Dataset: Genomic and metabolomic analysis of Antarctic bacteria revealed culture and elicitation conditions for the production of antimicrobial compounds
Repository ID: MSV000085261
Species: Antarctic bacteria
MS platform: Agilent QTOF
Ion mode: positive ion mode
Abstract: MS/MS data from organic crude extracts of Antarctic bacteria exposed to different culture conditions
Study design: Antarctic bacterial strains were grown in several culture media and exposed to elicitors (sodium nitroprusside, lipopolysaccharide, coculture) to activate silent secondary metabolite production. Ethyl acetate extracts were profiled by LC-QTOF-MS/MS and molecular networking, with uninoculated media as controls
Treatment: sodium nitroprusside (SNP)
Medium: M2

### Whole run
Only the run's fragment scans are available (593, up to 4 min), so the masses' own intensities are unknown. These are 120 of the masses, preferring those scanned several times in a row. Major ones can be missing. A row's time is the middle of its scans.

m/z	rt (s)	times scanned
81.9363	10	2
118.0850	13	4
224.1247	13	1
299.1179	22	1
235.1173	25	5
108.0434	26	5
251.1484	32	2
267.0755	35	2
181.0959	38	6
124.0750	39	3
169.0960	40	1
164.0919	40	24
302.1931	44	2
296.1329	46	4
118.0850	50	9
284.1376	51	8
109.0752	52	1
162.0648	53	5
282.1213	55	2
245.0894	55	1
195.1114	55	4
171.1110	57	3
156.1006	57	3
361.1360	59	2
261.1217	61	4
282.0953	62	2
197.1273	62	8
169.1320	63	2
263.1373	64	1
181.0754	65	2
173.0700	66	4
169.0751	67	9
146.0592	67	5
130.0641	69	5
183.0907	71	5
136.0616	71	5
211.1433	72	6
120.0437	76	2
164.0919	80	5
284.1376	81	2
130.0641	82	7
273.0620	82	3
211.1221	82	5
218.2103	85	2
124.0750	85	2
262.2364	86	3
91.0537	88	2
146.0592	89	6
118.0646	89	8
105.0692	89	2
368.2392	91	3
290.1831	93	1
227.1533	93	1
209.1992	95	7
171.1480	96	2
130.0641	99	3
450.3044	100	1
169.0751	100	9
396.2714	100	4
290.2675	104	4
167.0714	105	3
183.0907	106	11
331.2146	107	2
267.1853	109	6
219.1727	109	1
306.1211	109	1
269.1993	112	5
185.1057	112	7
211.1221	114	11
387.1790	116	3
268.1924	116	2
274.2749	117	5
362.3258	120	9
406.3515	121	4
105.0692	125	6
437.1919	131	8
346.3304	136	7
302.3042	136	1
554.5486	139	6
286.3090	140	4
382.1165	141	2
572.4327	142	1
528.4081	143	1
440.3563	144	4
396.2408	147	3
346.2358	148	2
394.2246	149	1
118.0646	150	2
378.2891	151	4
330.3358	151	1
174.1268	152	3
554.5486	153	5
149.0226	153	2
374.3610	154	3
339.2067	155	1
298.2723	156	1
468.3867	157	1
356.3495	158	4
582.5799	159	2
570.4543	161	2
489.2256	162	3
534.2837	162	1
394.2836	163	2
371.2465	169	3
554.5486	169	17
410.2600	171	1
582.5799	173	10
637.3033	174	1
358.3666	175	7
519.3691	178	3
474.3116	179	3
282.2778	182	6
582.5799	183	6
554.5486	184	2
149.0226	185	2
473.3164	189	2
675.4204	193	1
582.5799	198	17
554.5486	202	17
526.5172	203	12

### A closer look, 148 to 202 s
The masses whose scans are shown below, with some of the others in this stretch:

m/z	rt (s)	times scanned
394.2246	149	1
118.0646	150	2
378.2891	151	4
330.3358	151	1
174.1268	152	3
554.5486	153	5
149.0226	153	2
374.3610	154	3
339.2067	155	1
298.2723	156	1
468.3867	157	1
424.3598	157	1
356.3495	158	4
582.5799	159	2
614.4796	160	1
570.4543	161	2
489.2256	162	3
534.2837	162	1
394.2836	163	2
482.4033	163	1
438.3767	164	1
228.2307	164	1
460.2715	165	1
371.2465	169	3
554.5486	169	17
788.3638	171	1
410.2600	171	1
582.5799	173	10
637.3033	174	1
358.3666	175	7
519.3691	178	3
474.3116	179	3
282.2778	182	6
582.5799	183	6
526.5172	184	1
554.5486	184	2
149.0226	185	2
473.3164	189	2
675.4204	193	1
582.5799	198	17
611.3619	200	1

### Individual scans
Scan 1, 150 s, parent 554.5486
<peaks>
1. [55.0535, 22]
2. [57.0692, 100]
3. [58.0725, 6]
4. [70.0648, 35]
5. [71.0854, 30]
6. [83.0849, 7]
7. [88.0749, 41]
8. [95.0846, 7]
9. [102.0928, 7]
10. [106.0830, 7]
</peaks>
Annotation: Best ion formula, uncertain: C35H72NO3+.
Peak formulas, by exact mass: 95.0846 = C7H11+; 83.0849 = C6H11+; 71.0854 = C5H11+; 57.0692 = C4H9+; 55.0535 = C4H7+

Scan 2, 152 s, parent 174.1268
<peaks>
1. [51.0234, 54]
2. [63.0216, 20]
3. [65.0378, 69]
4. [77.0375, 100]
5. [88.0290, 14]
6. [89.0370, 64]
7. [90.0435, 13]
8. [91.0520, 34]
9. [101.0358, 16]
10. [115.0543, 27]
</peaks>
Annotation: Tentatively 2,2,4-Trimethyl-1,2-dihydroquinoline, CC1=CC(C)(C)Nc2ccccc21 (C12H15N, [M+H]+).
Peak formulas, by exact mass: 115.0543 = C9H7+ (C3H9N lost); 89.0370 = C7H5+ (C5H11N lost); 77.0375 = C6H5+ (C6H11N lost); 65.0378 = C5H5+ (C7H11N lost); 63.0216 = C5H3+ (C7H13N lost); 51.0234 = C4H3+ (C8H13N lost)
Ranked candidates for C12H15N [M+H]+: 2,2,4-Trimethyl-1,2-dihydroquinoline, CC1=CC(C)(C)Nc2ccccc21: 0.55; other: 0.45

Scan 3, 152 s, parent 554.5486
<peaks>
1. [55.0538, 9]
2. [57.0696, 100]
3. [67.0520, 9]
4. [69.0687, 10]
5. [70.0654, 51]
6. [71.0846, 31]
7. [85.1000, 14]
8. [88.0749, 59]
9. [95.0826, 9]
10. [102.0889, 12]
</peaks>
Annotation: Best ion formula, uncertain: C35H72NO3+.
Peak formulas, by exact mass: 85.1000 = C6H13+; 71.0846 = C5H11+; 69.0687 = C5H9+; 57.0696 = C4H9+; 55.0538 = C4H7+

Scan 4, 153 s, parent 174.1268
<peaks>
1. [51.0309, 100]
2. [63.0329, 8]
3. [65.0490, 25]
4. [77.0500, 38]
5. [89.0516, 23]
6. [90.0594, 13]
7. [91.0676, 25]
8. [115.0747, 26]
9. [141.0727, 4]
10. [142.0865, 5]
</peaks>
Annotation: The ion is C12H16N+. This scan alone may not settle the call. Much of the strong signal is not assigned to this ion.

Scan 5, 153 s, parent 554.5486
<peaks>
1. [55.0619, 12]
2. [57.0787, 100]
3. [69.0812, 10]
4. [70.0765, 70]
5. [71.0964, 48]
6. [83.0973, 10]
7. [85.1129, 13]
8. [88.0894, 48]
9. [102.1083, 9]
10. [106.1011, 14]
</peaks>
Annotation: Best ion formula, uncertain: C35H72NO3+. This scan alone may not settle the call. Much of the strong signal is not assigned to this ion.

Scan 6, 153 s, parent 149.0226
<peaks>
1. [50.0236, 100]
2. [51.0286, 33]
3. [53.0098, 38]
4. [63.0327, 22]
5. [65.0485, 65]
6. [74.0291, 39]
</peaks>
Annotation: Best ion formula, uncertain: C8H5O3+. Much of the strong signal is not assigned to this ion.

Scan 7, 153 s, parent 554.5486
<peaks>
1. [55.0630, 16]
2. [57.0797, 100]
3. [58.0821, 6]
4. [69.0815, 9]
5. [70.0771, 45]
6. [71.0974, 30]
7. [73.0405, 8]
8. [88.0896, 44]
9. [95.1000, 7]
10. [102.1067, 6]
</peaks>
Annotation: Best ion formula, uncertain: C35H72NO3+. This scan alone may not settle the call. Much of the strong signal is not assigned to this ion.

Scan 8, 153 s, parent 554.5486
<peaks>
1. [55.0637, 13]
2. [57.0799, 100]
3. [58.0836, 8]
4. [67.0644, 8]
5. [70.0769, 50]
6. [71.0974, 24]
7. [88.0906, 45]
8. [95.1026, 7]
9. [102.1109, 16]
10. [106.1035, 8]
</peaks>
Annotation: Best ion formula, uncertain: C35H72NO3+. This scan alone may not settle the call. Much of the strong signal is not assigned to this ion.

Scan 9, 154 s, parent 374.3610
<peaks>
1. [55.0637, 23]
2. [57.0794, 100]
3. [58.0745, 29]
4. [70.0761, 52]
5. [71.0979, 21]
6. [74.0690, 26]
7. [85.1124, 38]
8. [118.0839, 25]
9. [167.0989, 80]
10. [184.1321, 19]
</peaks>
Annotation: Best ion formula, uncertain: C22H48NO3+. Another ion of the same compound would help confirm this. Much of the strong signal is not assigned to this ion.

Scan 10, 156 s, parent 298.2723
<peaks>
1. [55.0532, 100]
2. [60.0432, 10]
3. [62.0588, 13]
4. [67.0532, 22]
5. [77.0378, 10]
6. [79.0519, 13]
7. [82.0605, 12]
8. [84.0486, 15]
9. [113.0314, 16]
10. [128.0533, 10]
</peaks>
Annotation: The ion is C18H36NO2+.
Peak formulas, by exact mass: 77.0378 = C6H5+; 67.0532 = C5H7+; 62.0588 = C2H8NO+; 60.0432 = C2H6NO+; 55.0532 = C4H7+

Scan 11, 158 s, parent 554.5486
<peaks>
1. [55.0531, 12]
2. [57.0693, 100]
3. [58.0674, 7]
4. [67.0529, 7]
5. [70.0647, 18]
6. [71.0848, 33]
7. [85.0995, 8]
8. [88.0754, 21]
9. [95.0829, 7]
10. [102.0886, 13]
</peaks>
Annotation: Best ion formula, uncertain: C35H72NO3+.
Peak formulas, by exact mass: 85.0995 = C6H13+; 71.0848 = C5H11+; 67.0529 = C5H7+; 57.0693 = C4H9+; 55.0531 = C4H7+

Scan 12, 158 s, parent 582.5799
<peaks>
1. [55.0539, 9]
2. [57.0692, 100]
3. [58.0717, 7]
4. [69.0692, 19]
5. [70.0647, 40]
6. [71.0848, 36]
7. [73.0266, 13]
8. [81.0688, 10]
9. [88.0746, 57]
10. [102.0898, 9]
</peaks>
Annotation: Formula candidates: C37H76NO3+, score 0.79. Top candidate: [M+H]+ of C37H75NO3. If C37H76NO3+: fragment formulas: 102.0898 C5H12NO+, 88.0746 C4H10NO+, 81.0688 C6H9+, 73.0266 C3H5O2+, 71.0848 C5H11+, 70.0647 C4H8N+, 69.0692 C5H9+, 57.0692 C4H9+, 55.0539 C4H7+.

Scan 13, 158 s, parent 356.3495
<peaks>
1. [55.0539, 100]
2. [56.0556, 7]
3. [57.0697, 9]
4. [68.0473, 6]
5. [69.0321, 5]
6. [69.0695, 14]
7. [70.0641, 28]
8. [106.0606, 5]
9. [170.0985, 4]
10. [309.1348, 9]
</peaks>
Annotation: Likely n-oleyldiethanolamine, CCCCCCCCC=CCCCCCCCCN(CCO)CCO or a close isomer (C22H45NO2, [M+H]+).
Peak formulas, by exact mass: 70.0641 = C4H8N+; 69.0695 = C5H9+; 69.0321 = C4H5O+; 57.0697 = C4H9+; 55.0539 = C4H7+

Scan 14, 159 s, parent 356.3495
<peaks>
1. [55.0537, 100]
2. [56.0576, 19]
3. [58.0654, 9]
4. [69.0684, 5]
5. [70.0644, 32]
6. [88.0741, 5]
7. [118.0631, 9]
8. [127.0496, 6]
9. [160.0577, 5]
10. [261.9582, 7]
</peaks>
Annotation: Ion C22H46NO2+, likely [M+H]+ of C22H45NO2; structure open. Likely class: Organonitrogen compounds.
Peak formulas, by exact mass: 88.0741 = C4H10NO+; 70.0644 = C4H8N+; 69.0684 = C5H9+; 58.0654 = C3H8N+; 55.0537 = C4H7+
Ranked candidates for C22H45NO2 [M+H]+: n-oleyldiethanolamine, CCCCCCCCC=CCCCCCCCCN(CCO)CCO: 0.18; other: 0.82

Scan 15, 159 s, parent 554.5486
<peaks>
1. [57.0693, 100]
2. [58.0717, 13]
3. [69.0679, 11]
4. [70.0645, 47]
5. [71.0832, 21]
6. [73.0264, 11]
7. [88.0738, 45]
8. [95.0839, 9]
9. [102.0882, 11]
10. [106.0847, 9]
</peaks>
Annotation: Best ion formula, uncertain: C35H72NO3+.
Peak formulas, by exact mass: 95.0839 = C7H11+; 57.0693 = C4H9+

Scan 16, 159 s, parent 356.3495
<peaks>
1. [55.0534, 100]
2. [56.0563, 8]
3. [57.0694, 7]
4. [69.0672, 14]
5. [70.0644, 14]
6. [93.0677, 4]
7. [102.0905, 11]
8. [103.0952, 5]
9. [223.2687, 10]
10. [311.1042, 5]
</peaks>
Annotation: The ion is C22H46NO2+. This scan alone may not settle the call.
Peak formulas, by exact mass: 102.0905 = C5H12NO+; 70.0644 = C4H8N+; 57.0694 = C4H9+; 55.0534 = C4H7+

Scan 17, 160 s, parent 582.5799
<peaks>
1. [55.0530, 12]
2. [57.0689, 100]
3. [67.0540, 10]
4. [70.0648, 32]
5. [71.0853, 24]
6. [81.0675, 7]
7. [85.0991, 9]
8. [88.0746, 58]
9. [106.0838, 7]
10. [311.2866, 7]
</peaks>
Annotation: Formula candidates: C37H76NO3+, score 0.77. Top candidate: [M+H]+ of C37H75NO3. If C37H76NO3+: fragments: 88.0746 C4H10NO+, 71.0853 C5H11+, 70.0648 C4H8N+, 67.0540 C5H7+, 57.0689 C4H9+, 55.0530 C4H7+.

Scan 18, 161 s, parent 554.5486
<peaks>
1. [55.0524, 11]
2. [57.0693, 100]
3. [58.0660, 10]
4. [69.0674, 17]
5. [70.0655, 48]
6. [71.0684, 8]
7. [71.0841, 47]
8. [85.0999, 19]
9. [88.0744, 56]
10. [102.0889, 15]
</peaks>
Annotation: Best ion formula, uncertain: C35H72NO3+.
Peak formulas, by exact mass: 85.0999 = C6H13+; 71.0841 = C5H11+; 57.0693 = C4H9+; 55.0524 = C4H7+

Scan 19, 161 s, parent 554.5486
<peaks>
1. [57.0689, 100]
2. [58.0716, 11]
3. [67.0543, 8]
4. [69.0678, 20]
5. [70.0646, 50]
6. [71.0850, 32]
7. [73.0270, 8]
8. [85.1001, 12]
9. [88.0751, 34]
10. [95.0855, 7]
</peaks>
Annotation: Best ion formula, uncertain: C35H72NO3+.
Peak formulas, by exact mass: 95.0855 = C7H11+; 85.1001 = C6H13+; 73.0270 = C3H5O2+; 71.0850 = C5H11+; 67.0543 = C5H7+; 57.0689 = C4H9+

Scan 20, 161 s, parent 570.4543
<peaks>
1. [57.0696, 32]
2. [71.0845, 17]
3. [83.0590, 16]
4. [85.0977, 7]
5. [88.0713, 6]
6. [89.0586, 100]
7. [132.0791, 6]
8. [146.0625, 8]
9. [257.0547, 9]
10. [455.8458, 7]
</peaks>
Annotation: Ion C29H64NO9+, likely [M+NH4]+ of C29H60O9; structure open. Likely class: Organooxygen compounds. This scan alone may not settle the call.
Peak formulas, by exact mass: 89.0586 = C4H9O2+; 71.0845 = C5H11+; 57.0696 = C4H9+

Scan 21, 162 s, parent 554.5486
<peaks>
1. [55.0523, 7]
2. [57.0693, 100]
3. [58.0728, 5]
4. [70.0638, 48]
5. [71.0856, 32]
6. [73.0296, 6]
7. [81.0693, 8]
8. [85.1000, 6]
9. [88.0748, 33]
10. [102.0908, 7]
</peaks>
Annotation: Best ion formula, uncertain: C35H72NO3+.
Peak formulas, by exact mass: 85.1000 = C6H13+; 81.0693 = C6H9+; 73.0296 = C3H5O2+; 71.0856 = C5H11+; 57.0693 = C4H9+

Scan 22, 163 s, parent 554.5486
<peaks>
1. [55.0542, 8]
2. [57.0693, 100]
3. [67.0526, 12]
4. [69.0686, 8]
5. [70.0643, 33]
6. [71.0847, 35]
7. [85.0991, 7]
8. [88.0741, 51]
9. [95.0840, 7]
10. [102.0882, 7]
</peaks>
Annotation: Best ion formula, uncertain: C35H72NO3+.
Peak formulas, by exact mass: 95.0840 = C7H11+; 71.0847 = C5H11+; 69.0686 = C5H9+; 67.0526 = C5H7+; 57.0693 = C4H9+; 55.0542 = C4H7+

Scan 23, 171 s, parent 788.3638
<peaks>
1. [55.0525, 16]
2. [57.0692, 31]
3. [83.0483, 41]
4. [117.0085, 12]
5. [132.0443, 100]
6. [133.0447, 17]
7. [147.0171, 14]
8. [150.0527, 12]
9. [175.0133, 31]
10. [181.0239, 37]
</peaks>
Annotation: By mass alone: 57.0692 C4H9+, 55.0525 C4H7+.

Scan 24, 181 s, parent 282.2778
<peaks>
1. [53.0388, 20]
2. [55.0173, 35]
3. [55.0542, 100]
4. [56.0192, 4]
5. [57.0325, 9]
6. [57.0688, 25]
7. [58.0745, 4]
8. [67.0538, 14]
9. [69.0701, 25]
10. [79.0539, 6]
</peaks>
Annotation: The ion is C18H36NO+. Possibly formed in the source.
Peak formulas, by exact mass: 79.0539 = C6H7+; 69.0701 = C5H9+; 67.0538 = C5H7+; 57.0688 = C4H9+; 57.0325 = C3H5O+; 55.0542 = C4H7+; 55.0173 = C3H3O+; 53.0388 = C4H5+

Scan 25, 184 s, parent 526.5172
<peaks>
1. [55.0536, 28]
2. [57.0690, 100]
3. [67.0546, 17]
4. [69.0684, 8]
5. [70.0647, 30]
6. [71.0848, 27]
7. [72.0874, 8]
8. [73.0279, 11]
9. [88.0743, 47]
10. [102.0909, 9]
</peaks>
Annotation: The ion is C33H68NO3+.
Peak formulas, by exact mass: 73.0279 = C3H5O2+; 71.0848 = C5H11+; 69.0684 = C5H9+; 67.0546 = C5H7+; 57.0690 = C4H9+; 55.0536 = C4H7+

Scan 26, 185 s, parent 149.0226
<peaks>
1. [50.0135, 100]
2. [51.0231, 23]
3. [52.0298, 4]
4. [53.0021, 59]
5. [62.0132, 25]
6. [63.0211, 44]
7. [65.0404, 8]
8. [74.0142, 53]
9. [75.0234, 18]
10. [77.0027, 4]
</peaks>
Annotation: The ion is C8H5O3+.
Peak formulas, by exact mass: 63.0211 = C5H3+ (C3H2O3 lost); 53.0021 = C3HO+ (C5H4O2 lost); 51.0231 = C4H3+ (C4H2O3 lost)

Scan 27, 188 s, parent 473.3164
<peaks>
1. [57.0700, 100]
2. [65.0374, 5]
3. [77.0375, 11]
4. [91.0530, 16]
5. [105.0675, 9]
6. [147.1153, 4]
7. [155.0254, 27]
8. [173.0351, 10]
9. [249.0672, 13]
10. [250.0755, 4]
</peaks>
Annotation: The ion is C29H46O3P+. Likely class: Benzene and substituted derivatives.
Peak formulas, by exact mass: 173.0351 = C7H10O3P+; 147.1153 = C11H15+; 91.0530 = C7H7+; 77.0375 = C6H5+; 65.0374 = C5H5+; 57.0700 = C4H9+

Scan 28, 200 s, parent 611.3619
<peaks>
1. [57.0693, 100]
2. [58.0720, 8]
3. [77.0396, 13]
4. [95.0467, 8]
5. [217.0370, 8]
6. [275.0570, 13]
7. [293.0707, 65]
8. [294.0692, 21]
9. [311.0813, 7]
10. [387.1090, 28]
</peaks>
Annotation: Ion C40H52O3P+, likely [M+H]+ of C40H51O3P; structure open. Likely class: Benzene and substituted derivatives.
Peak formulas, by exact mass: 311.0813 = C18H16O3P+; 77.0396 = C6H5+; 57.0693 = C4H9+
Ranked candidates for C40H51O3P [M+H]+: CC(C)(C)c1ccc(OP(=O)(Oc2ccc(C(C)(C)C)cc2C(C)(C)C)c2ccc(-c3ccccc3)cc2)c(C(C)(C)C)c1: 0.07; CC(C)(C)c1ccc(OP(Oc2ccccc2-c2ccccc2)Oc2ccc(C(C)(C)C)cc2C(C)(C)C)c(C(C)(C)C)c1 (in silico): 0.05; CC(C)(C)c1ccc(OP(Oc2ccc(-c3ccccc3)cc2)Oc2ccc(C(C)(C)C)cc2C(C)(C)C)c(C(C)(C)C)c1 (in silico): 0.03; other: 0.85

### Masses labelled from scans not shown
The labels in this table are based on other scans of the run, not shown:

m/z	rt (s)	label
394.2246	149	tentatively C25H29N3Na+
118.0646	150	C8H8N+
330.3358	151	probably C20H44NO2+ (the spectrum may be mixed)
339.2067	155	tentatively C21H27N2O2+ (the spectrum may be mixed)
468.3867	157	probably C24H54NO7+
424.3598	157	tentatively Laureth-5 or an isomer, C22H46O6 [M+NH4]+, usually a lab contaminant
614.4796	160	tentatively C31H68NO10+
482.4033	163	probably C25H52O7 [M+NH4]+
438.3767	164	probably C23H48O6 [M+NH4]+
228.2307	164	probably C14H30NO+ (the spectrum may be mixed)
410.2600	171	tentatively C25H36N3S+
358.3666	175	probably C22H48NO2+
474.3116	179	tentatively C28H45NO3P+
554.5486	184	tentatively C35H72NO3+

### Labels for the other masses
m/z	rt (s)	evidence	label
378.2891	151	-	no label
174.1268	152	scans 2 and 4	tentatively 2,2,4-Trimethyl-1,2-dihydroquinoline, C12H15N [M+H]+, usually a lab contaminant
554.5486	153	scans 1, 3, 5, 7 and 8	tentatively C35H72NO3+
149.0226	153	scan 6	tentatively C8H5O3+ (the spectrum may be mixed)
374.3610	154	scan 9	tentatively C22H48NO3+ (the spectrum may be mixed)
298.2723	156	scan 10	C18H36NO2+
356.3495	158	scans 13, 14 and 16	likely n-oleyldiethanolamine or an isomer, C22H45NO2 [M+H]+, usually a lab contaminant
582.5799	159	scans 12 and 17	no label
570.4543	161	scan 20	probably C29H60O9 [M+NH4]+
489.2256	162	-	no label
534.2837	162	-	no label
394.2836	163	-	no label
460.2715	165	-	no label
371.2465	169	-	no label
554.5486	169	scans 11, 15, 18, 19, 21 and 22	tentatively C35H72NO3+
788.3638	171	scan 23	no label
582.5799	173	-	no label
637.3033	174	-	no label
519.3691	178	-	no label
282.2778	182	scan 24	C18H36NO+
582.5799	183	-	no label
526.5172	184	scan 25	C33H68NO3+
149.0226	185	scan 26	C8H5O3+
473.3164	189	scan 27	C29H46O3P+
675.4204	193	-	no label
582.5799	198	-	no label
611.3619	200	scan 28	probably C40H51O3P [M+H]+